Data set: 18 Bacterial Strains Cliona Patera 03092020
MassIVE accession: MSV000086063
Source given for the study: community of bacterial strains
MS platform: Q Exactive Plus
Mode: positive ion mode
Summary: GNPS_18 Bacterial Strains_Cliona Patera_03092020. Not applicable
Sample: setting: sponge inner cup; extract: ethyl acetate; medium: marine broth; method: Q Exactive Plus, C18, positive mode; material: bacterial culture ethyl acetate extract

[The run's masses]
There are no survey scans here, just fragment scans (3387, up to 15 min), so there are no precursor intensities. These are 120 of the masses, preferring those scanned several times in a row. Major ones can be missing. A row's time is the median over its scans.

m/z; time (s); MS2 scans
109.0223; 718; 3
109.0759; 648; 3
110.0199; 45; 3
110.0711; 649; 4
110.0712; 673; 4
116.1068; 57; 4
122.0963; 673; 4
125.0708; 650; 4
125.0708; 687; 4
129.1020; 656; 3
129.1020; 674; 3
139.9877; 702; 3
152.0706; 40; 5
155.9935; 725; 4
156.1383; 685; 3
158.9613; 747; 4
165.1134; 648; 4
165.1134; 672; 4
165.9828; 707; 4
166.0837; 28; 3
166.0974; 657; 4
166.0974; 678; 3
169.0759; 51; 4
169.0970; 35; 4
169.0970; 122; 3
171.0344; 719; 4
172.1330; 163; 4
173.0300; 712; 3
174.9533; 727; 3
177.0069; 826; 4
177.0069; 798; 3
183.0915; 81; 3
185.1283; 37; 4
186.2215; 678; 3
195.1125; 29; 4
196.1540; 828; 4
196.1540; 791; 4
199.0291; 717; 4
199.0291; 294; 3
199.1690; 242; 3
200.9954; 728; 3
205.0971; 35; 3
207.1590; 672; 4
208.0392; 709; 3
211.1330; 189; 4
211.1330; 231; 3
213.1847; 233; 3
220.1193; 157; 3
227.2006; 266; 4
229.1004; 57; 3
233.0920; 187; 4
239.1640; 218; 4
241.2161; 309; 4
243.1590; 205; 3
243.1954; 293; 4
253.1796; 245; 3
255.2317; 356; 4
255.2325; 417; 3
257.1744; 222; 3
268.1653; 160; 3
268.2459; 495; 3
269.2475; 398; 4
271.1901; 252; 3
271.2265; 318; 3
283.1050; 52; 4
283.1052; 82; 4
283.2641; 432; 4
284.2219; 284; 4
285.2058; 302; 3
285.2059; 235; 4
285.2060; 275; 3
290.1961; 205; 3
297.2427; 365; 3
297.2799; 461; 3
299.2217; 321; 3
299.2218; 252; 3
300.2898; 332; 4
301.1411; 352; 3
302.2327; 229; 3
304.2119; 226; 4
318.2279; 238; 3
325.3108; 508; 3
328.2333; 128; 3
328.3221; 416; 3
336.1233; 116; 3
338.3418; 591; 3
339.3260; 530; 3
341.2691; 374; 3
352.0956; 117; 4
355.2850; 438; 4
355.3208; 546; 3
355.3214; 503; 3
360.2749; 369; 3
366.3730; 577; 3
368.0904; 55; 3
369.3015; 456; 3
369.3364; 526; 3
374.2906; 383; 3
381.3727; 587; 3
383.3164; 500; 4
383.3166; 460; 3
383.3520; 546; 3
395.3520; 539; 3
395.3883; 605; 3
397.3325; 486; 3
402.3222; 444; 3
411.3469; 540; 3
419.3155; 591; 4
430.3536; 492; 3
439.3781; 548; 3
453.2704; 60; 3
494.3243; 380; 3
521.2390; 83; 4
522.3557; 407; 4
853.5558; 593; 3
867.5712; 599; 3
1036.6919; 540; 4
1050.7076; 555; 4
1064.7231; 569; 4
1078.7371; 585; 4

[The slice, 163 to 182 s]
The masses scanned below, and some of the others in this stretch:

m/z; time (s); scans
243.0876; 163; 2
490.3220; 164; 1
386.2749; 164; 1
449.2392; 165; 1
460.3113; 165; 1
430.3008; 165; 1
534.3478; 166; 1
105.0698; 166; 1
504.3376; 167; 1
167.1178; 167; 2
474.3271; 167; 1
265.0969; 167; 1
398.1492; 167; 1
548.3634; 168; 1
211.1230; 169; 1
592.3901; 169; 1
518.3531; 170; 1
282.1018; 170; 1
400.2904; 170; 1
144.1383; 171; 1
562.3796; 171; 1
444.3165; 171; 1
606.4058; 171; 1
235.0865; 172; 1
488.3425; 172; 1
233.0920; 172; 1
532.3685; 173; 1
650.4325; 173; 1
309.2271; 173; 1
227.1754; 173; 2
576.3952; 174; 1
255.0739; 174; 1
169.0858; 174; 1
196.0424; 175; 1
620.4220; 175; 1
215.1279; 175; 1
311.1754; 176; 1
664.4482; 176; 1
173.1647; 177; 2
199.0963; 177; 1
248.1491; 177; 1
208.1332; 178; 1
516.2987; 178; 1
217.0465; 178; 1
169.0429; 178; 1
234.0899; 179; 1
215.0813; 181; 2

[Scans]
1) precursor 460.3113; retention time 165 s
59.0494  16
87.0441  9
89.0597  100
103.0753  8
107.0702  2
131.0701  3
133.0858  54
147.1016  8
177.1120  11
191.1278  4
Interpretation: C20H46NO10+; most likely C20H42O10 as [M+NH4]+. No structure assigned. Estimated probability 0.99. Likely class: Organooxygen compounds.
Peaks:
- 177.1120 = C8H17O4+
- 147.1016 = C7H15O3+
- 133.0858 = C6H13O3+
- 103.0753 = C5H11O2+
- 89.0597 = C4H9O2+
- 87.0441 = C4H7O2+
- 59.0494 = C3H7O+
Candidates for C20H42O10 [M+NH4]+, with the chance of each:
- CC(O)COC(C)COCCOCCOCCOCCOCCOCCOCCO (in silico): 0.09
- CC(CO)OCC(C)OCCOCCOCCOCCOCCOCCOCCO (in silico): 0.06
- none of these: 0.85

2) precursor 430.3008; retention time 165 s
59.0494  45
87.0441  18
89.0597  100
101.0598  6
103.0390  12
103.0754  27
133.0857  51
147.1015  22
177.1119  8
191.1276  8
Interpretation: C19H44NO9+; most likely C19H40O9 as [M+NH4]+. No structure assigned. Estimated probability 0.99. Likely class: Organooxygen compounds.
Peaks:
- 191.1276 = C9H19O4+
- 177.1119 = C8H17O4+
- 147.1015 = C7H15O3+
- 133.0857 = C6H13O3+
- 103.0754 = C5H11O2+
- 103.0390 = C4H7O3+
- 101.0598 = C5H9O2+
- 89.0597 = C4H9O2+
- 87.0441 = C4H7O2+
- 59.0494 = C3H7O+

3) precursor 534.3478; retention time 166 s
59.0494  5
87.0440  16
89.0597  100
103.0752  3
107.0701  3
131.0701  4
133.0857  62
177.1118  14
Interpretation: C23H52NO12+; most likely C23H48O12 as [M+NH4]+. No structure assigned. Estimated probability 0.99. Likely class: Organooxygen compounds.
Peaks:
- 177.1118 = C8H17O4+
- 133.0857 = C6H13O3+
- 89.0597 = C4H9O2+
- 87.0440 = C4H7O2+
- 59.0494 = C3H7O+

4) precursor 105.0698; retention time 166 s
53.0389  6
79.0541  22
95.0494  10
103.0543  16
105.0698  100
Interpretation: The ion is C8H9+. Estimated probability 1.00.
Peaks:
- 105.0698 = precursor
- 79.0541 = C6H7+ (C2H2 lost)
- 53.0389 = C4H5+ (C4H4 lost)

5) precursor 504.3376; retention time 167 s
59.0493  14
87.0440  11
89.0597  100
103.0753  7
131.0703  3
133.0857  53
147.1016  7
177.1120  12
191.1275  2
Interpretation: C22H50NO11+; most likely C22H46O11 as [M+NH4]+. No structure assigned. Estimated probability 0.99.
Peaks:
- 177.1120 = C8H17O4+
- 147.1016 = C7H15O3+
- 133.0857 = C6H13O3+
- 103.0753 = C5H11O2+
- 89.0597 = C4H9O2+
- 87.0440 = C4H7O2+
- 59.0493 = C3H7O+
Candidates for C22H46O11 [M+NH4]+, with the chance of each:
- CC(O)COC(C)COCCOCCOCCOCCOCCOCCOCCOCCO (in silico): 0.08
- COCCOCCOCCOCCOCCOCCOCCOCCOCCOCCOC: 0.08
- COCCOCCOCCOCCOCCOCCOCCOCCOCCOCCCO: 0.03
- none of these: 0.81

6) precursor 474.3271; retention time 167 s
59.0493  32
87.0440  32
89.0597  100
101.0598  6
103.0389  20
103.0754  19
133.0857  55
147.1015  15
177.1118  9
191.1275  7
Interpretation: C21H48NO10+; most likely C21H44O10 as [M+NH4]+. No structure assigned. Estimated probability 0.98. Likely class: Organooxygen compounds.
Peaks:
- 191.1275 = C9H19O4+
- 177.1118 = C8H17O4+
- 147.1015 = C7H15O3+
- 133.0857 = C6H13O3+
- 103.0754 = C5H11O2+
- 103.0389 = C4H7O3+
- 101.0598 = C5H9O2+
- 89.0597 = C4H9O2+
- 87.0440 = C4H7O2+
- 59.0493 = C3H7O+
Candidates for C21H44O10 [M+NH4]+, with the chance of each:
- CCOCCOCCOCCOCCOCCOCCOCCOCCOCCOC: 0.12
- none of these: 0.88

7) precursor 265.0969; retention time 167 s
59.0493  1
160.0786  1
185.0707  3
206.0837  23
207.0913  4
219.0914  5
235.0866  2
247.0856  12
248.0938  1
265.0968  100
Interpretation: Likely Perlolyrine, OCc1ccc(-c2nccc3c2[nH]c2ccccc23)o1 (C16H12N2O2, [M+H]+). Estimated probability 0.73.
Peaks:
- 265.0968 = precursor
- 247.0856 = C16H11N2O+ (H2O lost)
- 235.0866 = C15H11N2O+ (CH2O lost)
- 219.0914 = C15H11N2+ (CH2O2 lost)
- 207.0913 = C14H11N2+ (C2H2O2 lost)
- 206.0837 = C14H10N2+•
- 185.0707 = C11H9N2O+ (C5H4O lost)
Candidates for C16H12N2O2 [M+H]+, with the chance of each:
- Perlolyrine, OCc1ccc(-c2nccc3c2[nH]c2ccccc23)o1: 0.73
- none of these: 0.27

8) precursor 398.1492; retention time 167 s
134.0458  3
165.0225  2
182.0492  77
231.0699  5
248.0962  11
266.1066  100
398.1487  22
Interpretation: Likely 2-Methylthioribosyl-trans-zeatin, CSc1nc(NCC=C(C)CO)c2ncn(C3OC(CO)C(O)C3O)c2n1 (C16H23N5O5S, [M+H]+). Estimated probability 0.71.
Peaks:
- 398.1487 = precursor
- 266.1066 = C11H16N5OS+
- 231.0699 = C11H11N4S+
- 182.0492 = C6H8N5S+
Candidates for C16H23N5O5S [M+H]+, with the chance of each:
- 2-Methylthioribosyl-trans-zeatin, CSc1nc(NCC=C(C)CO)c2ncn(C3OC(CO)C(O)C3O)c2n1: 0.71
- none of these: 0.29

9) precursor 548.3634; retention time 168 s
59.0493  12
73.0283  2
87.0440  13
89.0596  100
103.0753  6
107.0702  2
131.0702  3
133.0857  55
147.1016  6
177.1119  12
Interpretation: C24H54NO12+; most likely C24H50O12 as [M+NH4]+. No structure assigned. Estimated probability 0.93. Likely class: Organooxygen compounds.
Peaks:
- 177.1119 = C8H17O4+
- 147.1016 = C7H15O3+
- 133.0857 = C6H13O3+
- 103.0753 = C5H11O2+
- 89.0596 = C4H9O2+
- 87.0440 = C4H7O2+
- 59.0493 = C3H7O+
Candidates for C24H50O12 [M+NH4]+, with the chance of each:
- CCOCCOCCOCCOCCOCCOCCOCCOCCOCCOCCOCCO (in silico): 0.13
- none of these: 0.87

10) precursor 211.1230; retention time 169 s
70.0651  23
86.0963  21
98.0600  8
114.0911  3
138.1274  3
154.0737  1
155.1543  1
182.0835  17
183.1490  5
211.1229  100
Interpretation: C14H15N2+; most likely C14H14N2 as [M+H]+. No structure assigned. Estimated probability 0.98.
Peaks:
- 211.1229 = precursor
- 182.0835 = C12H10N2+•
- 70.0651 = C4H8N+
Candidates for C14H14N2 [M+H]+, with the chance of each:
- 1-propyl-9H-pyrido[3,4-b]indole, CCCc1nccc2c1[nH]c1ccccc12: 0.45
- 3-Amino-9-ethylcarbazole, CCn1c2ccccc2c2cc(N)ccc21: 0.26
- none of these: 0.29

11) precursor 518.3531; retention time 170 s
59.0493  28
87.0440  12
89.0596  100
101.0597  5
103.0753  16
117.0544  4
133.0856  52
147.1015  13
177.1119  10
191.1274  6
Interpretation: C23H52NO11+; most likely C23H48O11 as [M+NH4]+. No structure assigned. Estimated probability 0.97. Likely class: Organooxygen compounds.
Peaks:
- 191.1274 = C9H19O4+
- 177.1119 = C8H17O4+
- 147.1015 = C7H15O3+
- 133.0856 = C6H13O3+
- 103.0753 = C5H11O2+
- 101.0597 = C5H9O2+
- 89.0596 = C4H9O2+
- 87.0440 = C4H7O2+
- 59.0493 = C3H7O+

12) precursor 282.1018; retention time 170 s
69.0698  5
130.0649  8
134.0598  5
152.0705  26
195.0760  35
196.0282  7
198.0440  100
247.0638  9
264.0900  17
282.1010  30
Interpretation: By mass alone: 152.0705 C8H10NO2+, 130.0649 C9H8N+, 69.0698 C5H9+.

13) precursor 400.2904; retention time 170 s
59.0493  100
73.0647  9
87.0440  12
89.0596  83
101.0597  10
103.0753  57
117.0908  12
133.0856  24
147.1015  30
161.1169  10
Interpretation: C18H42NO8+; most likely C18H38O8 as [M+NH4]+. No structure assigned. Estimated probability 0.99. Likely class: Organooxygen compounds.
Peaks:
- 161.1169 = C8H17O3+
- 147.1015 = C7H15O3+
- 133.0856 = C6H13O3+
- 117.0908 = C6H13O2+
- 103.0753 = C5H11O2+
- 101.0597 = C5H9O2+
- 89.0596 = C4H9O2+
- 87.0440 = C4H7O2+
- 73.0647 = C4H9O+
- 59.0493 = C3H7O+

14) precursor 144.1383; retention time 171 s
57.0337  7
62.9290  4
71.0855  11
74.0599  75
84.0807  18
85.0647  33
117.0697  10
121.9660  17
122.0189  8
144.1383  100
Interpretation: C8H18NO+; most likely C8H17NO as [M+H]+. No structure assigned. Estimated probability 0.93.
Peaks:
- 144.1383 = precursor
- 85.0647 = C5H9O+ (C3H9N lost)
- 84.0807 = C5H10N+ (C3H8O lost)
- 74.0599 = C3H8NO+ (C5H10 lost)
- 71.0855 = C5H11+ (C3H7NO lost)
- 57.0337 = C3H5O+ (C5H13N lost)
Candidates for C8H17NO [M+H]+, with the chance of each:
- N-pentylpropanamide, CCCCCNC(=O)CC: 0.22
- none of these: 0.78

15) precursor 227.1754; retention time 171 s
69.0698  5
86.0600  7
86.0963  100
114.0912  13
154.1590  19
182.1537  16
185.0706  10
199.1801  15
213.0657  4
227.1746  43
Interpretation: C12H23N2O2+; most likely C12H22N2O2 as [M+H]+. No structure assigned. Estimated probability 0.95. Likely class: Carboxylic acids and derivatives.
Peaks:
- 227.1746 = precursor
- 199.1801 = C11H23N2O+ (CO lost)
- 182.1537 = C11H20NO+ (CH3NO lost)
- 154.1590 = C10H20N+ (C2H3NO2 lost)
- 114.0912 = C6H12NO+
- 86.0963 = C5H12N+
- 86.0600 = C4H8NO+
- 69.0698 = C5H9+
Candidates for C12H22N2O2 [M+H]+, with the chance of each:
- Cyclo(L-leucyl-leucyl), CC(C)CC1NC(=O)C(CC(C)C)NC1=O: 0.51
- Cyclo-(Leu-Ile), CCC(C)C1N=C(O)C(CC(C)C)N=C1O: 0.04
- none of these: 0.45

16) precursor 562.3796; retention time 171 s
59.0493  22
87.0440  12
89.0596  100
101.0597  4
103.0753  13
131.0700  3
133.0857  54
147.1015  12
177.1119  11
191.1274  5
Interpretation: C25H56NO12+; most likely C25H52O12 as [M+NH4]+. No structure assigned. Estimated probability 0.99.
Peaks:
- 191.1274 = C9H19O4+
- 177.1119 = C8H17O4+
- 147.1015 = C7H15O3+
- 133.0857 = C6H13O3+
- 103.0753 = C5H11O2+
- 101.0597 = C5H9O2+
- 89.0596 = C4H9O2+
- 87.0440 = C4H7O2+
- 59.0493 = C3H7O+
Candidates for C25H52O12 [M+NH4]+, with the chance of each:
- CC(C)OCCOCCOCCOCCOCCOCCOCCOCCOCCOCCOCCO: 0.06
- CCOCCOCCOCCOCCOCCOCCOCCOCCOCCOCCOCCOC: 0.05
- CC(COCCOCCOCCOCCOCCO)OCC(C)OCC(C)OCCOCCOCCO (in silico): 0.04
- none of these: 0.85

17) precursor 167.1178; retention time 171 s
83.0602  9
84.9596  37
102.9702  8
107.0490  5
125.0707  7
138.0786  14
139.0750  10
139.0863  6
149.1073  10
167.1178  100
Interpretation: C9H15N2O+; most likely C9H14N2O as [M+H]+. No structure assigned. Estimated probability 0.89.
Peaks:
- 167.1178 = precursor
- 149.1073 = C9H13N2+ (H2O lost)
- 139.0863 = C7H11N2O+ (C2H4 lost)
- 138.0786 = C7H10N2O+•
- 125.0707 = C6H9N2O+ (C3H6 lost)
- 107.0490 = C7H7O+ (C2H8N2 lost)
- 83.0602 = C4H7N2+ (C5H8O lost)
Candidates for C9H14N2O [M+H]+, with the chance of each:
- CCC(C)c1nccnc1OC: 0.40
- 3-methyl-4-(2-methylbutylidene)-1H-pyrazol-5-one, CCC(C)C=C1C(=O)NN=C1C: 0.03
- none of these: 0.57

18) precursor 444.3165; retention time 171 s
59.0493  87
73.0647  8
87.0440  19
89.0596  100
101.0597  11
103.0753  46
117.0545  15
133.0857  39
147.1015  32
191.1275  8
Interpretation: C20H46NO9+; most likely C20H42O9 as [M+NH4]+. No structure assigned. Estimated probability 0.90.
Peaks:
- 191.1275 = C9H19O4+
- 147.1015 = C7H15O3+
- 133.0857 = C6H13O3+
- 117.0545 = C5H9O3+
- 103.0753 = C5H11O2+
- 101.0597 = C5H9O2+
- 89.0596 = C4H9O2+
- 87.0440 = C4H7O2+
- 73.0647 = C4H9O+
- 59.0493 = C3H7O+

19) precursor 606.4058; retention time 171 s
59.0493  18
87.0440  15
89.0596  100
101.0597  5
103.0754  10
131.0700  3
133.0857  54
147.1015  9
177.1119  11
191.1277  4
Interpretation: C27H60NO13+; most likely C27H56O13 as [M+NH4]+. No structure assigned. Estimated probability 0.99. Likely class: Organooxygen compounds.
Peaks:
- 177.1119 = C8H17O4+
- 147.1015 = C7H15O3+
- 133.0857 = C6H13O3+
- 103.0754 = C5H11O2+
- 101.0597 = C5H9O2+
- 89.0596 = C4H9O2+
- 87.0440 = C4H7O2+
- 59.0493 = C3H7O+

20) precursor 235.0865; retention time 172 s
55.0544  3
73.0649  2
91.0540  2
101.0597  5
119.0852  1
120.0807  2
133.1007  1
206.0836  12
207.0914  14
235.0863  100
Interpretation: C15H11N2O+; most likely C15H10N2O as [M+H]+. No structure assigned. Estimated probability 0.91.
Peaks:
- 235.0863 = precursor
- 207.0914 = C14H11N2+ (CO lost)
- 206.0836 = C14H10N2+•
- 91.0540 = C7H7+
Candidates for C15H10N2O [M+H]+, with the chance of each:
- 1-(furan-2-yl)-9H-pyrido[3,4-b]indole, c1coc(-c2nccc3c2[nH]c2ccccc23)c1: 0.06
- 1-(furan-3-yl)-9H-pyrido[3,4-b]indole, c1ccc2c(c1)[nH]c1c(-c3ccoc3)nccc12: 0.06
- 2,10-dihydropyrrolo[2,3-a]carbazole-3-carbaldehyde, O=CC1=c2ccc3c([nH]c4ccccc43)c2=NC1: 0.06
- 3,6-dihydropyrrolo[2,3-c]carbazole-1-carbaldehyde, O=Cc1c[nH]c2ccc3[nH]c4ccccc4c3c12: 0.05
- C1=COn2ccc3c4ccccc4nc-3c2C=C1: 0.03
- none of these: 0.74

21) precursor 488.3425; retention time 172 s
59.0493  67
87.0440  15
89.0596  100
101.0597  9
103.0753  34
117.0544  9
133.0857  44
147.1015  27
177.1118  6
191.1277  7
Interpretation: C22H50NO10+; most likely C22H46O10 as [M+NH4]+. No structure assigned. Estimated probability 0.99. Likely class: Organooxygen compounds.
Peaks:
- 191.1277 = C9H19O4+
- 177.1118 = C8H17O4+
- 147.1015 = C7H15O3+
- 133.0857 = C6H13O3+
- 117.0544 = C5H9O3+
- 103.0753 = C5H11O2+
- 101.0597 = C5H9O2+
- 89.0596 = C4H9O2+
- 87.0440 = C4H7O2+
- 59.0493 = C3H7O+
Candidates for C22H46O10 [M+NH4]+, with the chance of each:
- CCCOCCOCCOCCOCCOCCOCCOCCOCCOCCOC: 0.28
- COCCOCCOCCOCCOCCOCCOCCOCCOCCOC(C)C: 0.11
- none of these: 0.61

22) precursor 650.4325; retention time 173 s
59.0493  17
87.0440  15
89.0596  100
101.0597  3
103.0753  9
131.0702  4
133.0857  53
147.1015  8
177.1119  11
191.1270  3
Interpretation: C29H64NO14+; most likely C29H60O14 as [M+NH4]+. No structure assigned. Estimated probability 0.92. Likely class: Organooxygen compounds.
Peaks:
- 177.1119 = C8H17O4+
- 147.1015 = C7H15O3+
- 133.0857 = C6H13O3+
- 131.0702 = C6H11O3+
- 103.0753 = C5H11O2+
- 89.0596 = C4H9O2+
- 87.0440 = C4H7O2+
- 59.0493 = C3H7O+

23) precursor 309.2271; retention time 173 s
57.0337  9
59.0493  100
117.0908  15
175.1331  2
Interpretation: C15H33O6+; most likely C15H32O6 as [M+H]+. No structure assigned. Estimated probability 1.00. Likely class: Organooxygen compounds.
Peaks:
- 117.0908 = C6H13O2+
- 59.0493 = C3H7O+
- 57.0337 = C3H5O+
Candidates for C15H32O6 [M+H]+, with the chance of each:
- PPG (5), CC(O)COC(C)COC(C)COC(C)COC(C)CO: 0.28
- CC(O)COCC(C)OC(C)COCC(C)OC(C)CO: 0.08
- CC(O)COC(C)COCC(C)OCC(C)OCC(C)O: 0.04
- OCCCOCCCOCCCOCCCOCCCO: 0.03
- none of these: 0.57

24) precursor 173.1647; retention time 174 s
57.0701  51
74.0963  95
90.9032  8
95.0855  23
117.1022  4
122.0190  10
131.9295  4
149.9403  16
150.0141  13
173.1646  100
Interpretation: C9H21N2O+; most likely C9H20N2O as [M+H]+. No structure assigned. Estimated probability 0.91. Likely class: Organic carbonic acids and derivatives.
Peaks:
- 173.1646 = precursor
- 117.1022 = C5H13N2O+ (C4H8 lost)
- 95.0855 = C7H11+
- 74.0963 = C4H12N+ (C5H9NO lost)
- 57.0701 = C4H9+
Candidates for C9H20N2O [M+H]+, with the chance of each:
- N,N'-Dibutylurea, CCCCNC(=O)NCCCC: 0.27
- none of these: 0.73

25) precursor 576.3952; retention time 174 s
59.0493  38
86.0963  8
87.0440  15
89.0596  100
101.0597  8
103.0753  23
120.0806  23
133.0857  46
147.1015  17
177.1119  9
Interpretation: The ion is C26H58NO12+. Estimated probability 0.99.
Peaks:
- 177.1119 = C8H17O4+
- 147.1015 = C7H15O3+
- 133.0857 = C6H13O3+
- 103.0753 = C5H11O2+
- 101.0597 = C5H9O2+
- 89.0596 = C4H9O2+
- 87.0440 = C4H7O2+
- 59.0493 = C3H7O+

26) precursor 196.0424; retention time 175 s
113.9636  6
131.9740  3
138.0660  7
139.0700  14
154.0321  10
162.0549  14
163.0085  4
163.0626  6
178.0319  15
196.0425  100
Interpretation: C9H10NO2S+; most likely C9H9NO2S as [M+H]+. No structure assigned. Estimated probability 0.75.
Peaks:
- 196.0425 = precursor
- 178.0319 = C9H8NOS+ (H2O lost)
- 163.0626 = C9H9NO2+•
- 163.0085 = C8H5NOS+•
- 162.0549 = C9H8NO2+ (H2S lost)
- 154.0321 = C7H8NOS+ (C2H2O lost)
- 113.9636 = C3NO2S+ (C6H10 lost)

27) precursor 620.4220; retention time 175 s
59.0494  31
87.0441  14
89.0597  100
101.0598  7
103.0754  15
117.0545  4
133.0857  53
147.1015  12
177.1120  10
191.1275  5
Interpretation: C28H62NO13+; most likely C28H58O13 as [M+NH4]+. No structure assigned. Estimated probability 0.96. Likely class: Organooxygen compounds.
Peaks:
- 191.1275 = C9H19O4+
- 177.1120 = C8H17O4+
- 147.1015 = C7H15O3+
- 133.0857 = C6H13O3+
- 117.0545 = C5H9O3+
- 103.0754 = C5H11O2+
- 101.0598 = C5H9O2+
- 89.0597 = C4H9O2+
- 87.0441 = C4H7O2+
- 59.0494 = C3H7O+

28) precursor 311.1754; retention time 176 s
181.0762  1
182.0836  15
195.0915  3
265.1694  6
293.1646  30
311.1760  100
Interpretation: C19H23N2O2+; most likely C19H22N2O2 as [M+H]+. No structure assigned. Estimated probability 0.96.
Peaks:
- 311.1760 = precursor
- 293.1646 = C19H21N2O+ (H2O lost)
- 265.1694 = C18H21N2+ (CH2O2 lost)
- 195.0915 = C13H11N2+
- 182.0836 = C12H10N2+•
- 181.0762 = C12H9N2+
Candidates for C19H22N2O2 [M+H]+, with the chance of each:
- O=C(O)CCCCCCCc1nccc2c1[nH]c1ccccc12 (in silico): 0.17
- 9-cyclopenta[f]indazol-3-ylnonanoic acid, O=C(O)CCCCCCCCC1=NN=c2cc3c(cc21)=CC=C3: 0.12
- none of these: 0.71

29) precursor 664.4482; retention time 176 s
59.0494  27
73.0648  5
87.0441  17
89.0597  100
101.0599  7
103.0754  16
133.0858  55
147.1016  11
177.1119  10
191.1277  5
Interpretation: C30H66NO14+; most likely C30H62O14 as [M+NH4]+. No structure assigned. Estimated probability 0.97. Likely class: Organooxygen compounds.
Peaks:
- 191.1277 = C9H19O4+
- 177.1119 = C8H17O4+
- 147.1016 = C7H15O3+
- 133.0858 = C6H13O3+
- 103.0754 = C5H11O2+
- 101.0599 = C5H9O2+
- 89.0597 = C4H9O2+
- 87.0441 = C4H7O2+
- 73.0648 = C4H9O+
- 59.0494 = C3H7O+

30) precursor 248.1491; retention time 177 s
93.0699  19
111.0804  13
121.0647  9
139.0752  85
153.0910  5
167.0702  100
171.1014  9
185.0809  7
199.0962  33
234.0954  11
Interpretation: C11H22NO5+; most likely C11H18O5 as [M+NH4]+. No structure assigned. Estimated probability 0.98. Likely class: Keto acids and derivatives.
Peaks:
- 199.0962 = C10H15O4+
- 185.0809 = C9H13O4+
- 171.1014 = C9H15O3+ (C2H7NO2 lost)
- 167.0702 = C9H11O3+
- 153.0910 = C9H13O2+
- 139.0752 = C8H11O2+
- 121.0647 = C8H9O+
- 111.0804 = C7H11O+
- 93.0699 = C7H9+

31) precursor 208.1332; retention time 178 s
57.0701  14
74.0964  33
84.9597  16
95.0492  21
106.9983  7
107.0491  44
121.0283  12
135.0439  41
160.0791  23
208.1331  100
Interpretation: The ion is C12H18NO2+. Estimated probability 1.00.
Peaks:
- 208.1331 = precursor
- 135.0439 = C8H7O2+ (C4H11N lost)
- 121.0283 = C7H5O2+ (C5H13N lost)
- 107.0491 = C7H7O+
- 95.0492 = C6H7O+
- 74.0964 = C4H12N+
- 57.0701 = C4H9+

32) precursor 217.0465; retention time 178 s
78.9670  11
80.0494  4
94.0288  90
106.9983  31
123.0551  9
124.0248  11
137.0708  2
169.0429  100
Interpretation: Neutral losses: CH4S to 169.0429. Tentative formulas, best first: C8H13N2OS2+, score 0.86. The first would be C8H12N2OS2 as [M+H]+. If C8H13N2OS2+: assigned product ions: 169.0429 C7H9N2OS+, 124.0248 C3H10NS2+, 123.0551 C6H7N2O+, 106.9983 C3H7S2+, 94.0288 C5H4NO+, 78.9670 CH3S2+.

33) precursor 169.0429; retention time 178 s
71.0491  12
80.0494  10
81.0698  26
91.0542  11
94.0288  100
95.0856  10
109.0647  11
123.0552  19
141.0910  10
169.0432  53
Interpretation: Tentative composition C7H9N2OS+. Estimated probability 0.66.
Peaks:
- 169.0432 = precursor
- 123.0552 = C6H7N2O+ (CH2S lost)
- 109.0647 = C7H9O+ (N2S lost)
- 94.0288 = C5H4NO+ (C2H5NS lost)
- 91.0542 = C7H7+ (H2N2OS lost)
- 81.0698 = C6H9+ (CN2OS lost)
- 80.0494 = C5H6N+ (C2H3NOS lost)
- 71.0491 = C4H7O+ (C3H2N2S lost)

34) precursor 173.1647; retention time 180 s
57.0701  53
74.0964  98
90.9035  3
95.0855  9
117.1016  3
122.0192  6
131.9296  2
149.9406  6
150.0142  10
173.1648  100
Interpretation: C9H21N2O+; most likely C9H20N2O as [M+H]+. No structure assigned. Estimated probability 0.95. Likely class: Organic carbonic acids and derivatives.
Peaks:
- 173.1648 = precursor
- 95.0855 = C7H11+
- 74.0964 = C4H12N+ (C5H9NO lost)
- 57.0701 = C4H9+
Candidates for C9H20N2O [M+H]+, with the chance of each:
- N,N'-Dibutylurea, CCCCNC(=O)NCCCC: 0.27
- none of these: 0.73

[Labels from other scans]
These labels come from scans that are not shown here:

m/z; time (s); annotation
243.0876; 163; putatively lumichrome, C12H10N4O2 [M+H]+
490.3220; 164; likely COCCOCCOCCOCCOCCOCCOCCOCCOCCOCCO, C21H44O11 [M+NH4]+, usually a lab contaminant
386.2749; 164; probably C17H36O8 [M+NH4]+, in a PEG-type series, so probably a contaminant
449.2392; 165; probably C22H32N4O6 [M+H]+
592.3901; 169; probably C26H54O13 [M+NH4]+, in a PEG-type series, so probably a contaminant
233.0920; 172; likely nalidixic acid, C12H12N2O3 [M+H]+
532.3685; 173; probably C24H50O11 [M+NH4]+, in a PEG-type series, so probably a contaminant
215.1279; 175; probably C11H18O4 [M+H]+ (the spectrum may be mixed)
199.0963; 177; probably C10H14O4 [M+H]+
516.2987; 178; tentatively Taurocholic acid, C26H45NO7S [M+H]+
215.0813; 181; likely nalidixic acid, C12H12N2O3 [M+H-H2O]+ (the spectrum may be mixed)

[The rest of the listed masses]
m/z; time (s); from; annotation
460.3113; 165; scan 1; probably C20H42O10 [M+NH4]+, in a PEG-type series, so probably a contaminant
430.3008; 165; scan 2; probably C19H40O9 [M+NH4]+, in a PEG-type series, so probably a contaminant
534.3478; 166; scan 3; probably C23H48O12 [M+NH4]+
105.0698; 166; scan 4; C8H9+
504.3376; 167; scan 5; probably C22H46O11 [M+NH4]+, in a PEG-type series, so probably a contaminant
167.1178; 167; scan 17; probably C9H14N2O [M+H]+
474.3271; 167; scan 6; probably C21H44O10 [M+NH4]+, in a PEG-type series, so probably a contaminant
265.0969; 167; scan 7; likely Perlolyrine, C16H12N2O2 [M+H]+
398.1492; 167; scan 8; likely 2-Methylthioribosyl-trans-zeatin, C16H23N5O5S [M+H]+
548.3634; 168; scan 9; probably C24H50O12 [M+NH4]+, in a PEG-type series, so probably a contaminant
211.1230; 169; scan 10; probably C14H14N2 [M+H]+
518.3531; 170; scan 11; probably C23H48O11 [M+NH4]+, in a PEG-type series, so probably a contaminant
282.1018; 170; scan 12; unassigned
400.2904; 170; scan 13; probably C18H38O8 [M+NH4]+, in a PEG-type series, so probably a contaminant
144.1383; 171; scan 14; probably C8H17NO [M+H]+
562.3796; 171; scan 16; probably C25H52O12 [M+NH4]+, in a PEG-type series, so probably a contaminant
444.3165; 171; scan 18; probably C20H42O9 [M+NH4]+, in a PEG-type series, so probably a contaminant
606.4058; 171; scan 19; probably C27H56O13 [M+NH4]+, in a PEG-type series, so probably a contaminant
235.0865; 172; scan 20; probably C15H10N2O [M+H]+
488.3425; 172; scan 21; probably C22H46O10 [M+NH4]+, in a PEG-type series, so probably a contaminant
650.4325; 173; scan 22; probably C29H60O14 [M+NH4]+, in a PEG-type series, so probably a contaminant
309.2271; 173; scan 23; probably C15H32O6 [M+H]+
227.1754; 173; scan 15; probably C12H22N2O2 [M+H]+
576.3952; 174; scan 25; C26H58NO12+, in a PEG-type series, so probably a contaminant
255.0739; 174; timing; probably [M+Na]+ of the molecule that gives 233.0920 (likely nalidixic acid)
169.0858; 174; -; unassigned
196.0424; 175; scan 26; probably C9H9NO2S [M+H]+
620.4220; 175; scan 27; probably C28H58O13 [M+NH4]+, in a PEG-type series, so probably a contaminant
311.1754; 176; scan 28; probably C19H22N2O2 [M+H]+
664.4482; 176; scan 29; probably C30H62O14 [M+NH4]+, in a PEG-type series, so probably a contaminant
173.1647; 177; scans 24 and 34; probably C9H20N2O [M+H]+
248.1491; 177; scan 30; probably C11H18O5 [M+NH4]+
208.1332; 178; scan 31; C12H18NO2+
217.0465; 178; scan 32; unassigned
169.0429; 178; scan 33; tentatively C7H9N2OS+
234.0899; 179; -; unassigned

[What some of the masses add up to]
- At 172 s, 2 masses probably come from one molecule, likely nalidixic acid (C12H12N2O3): 233.0920 [M+H]+ and 255.0739 [M+Na]+.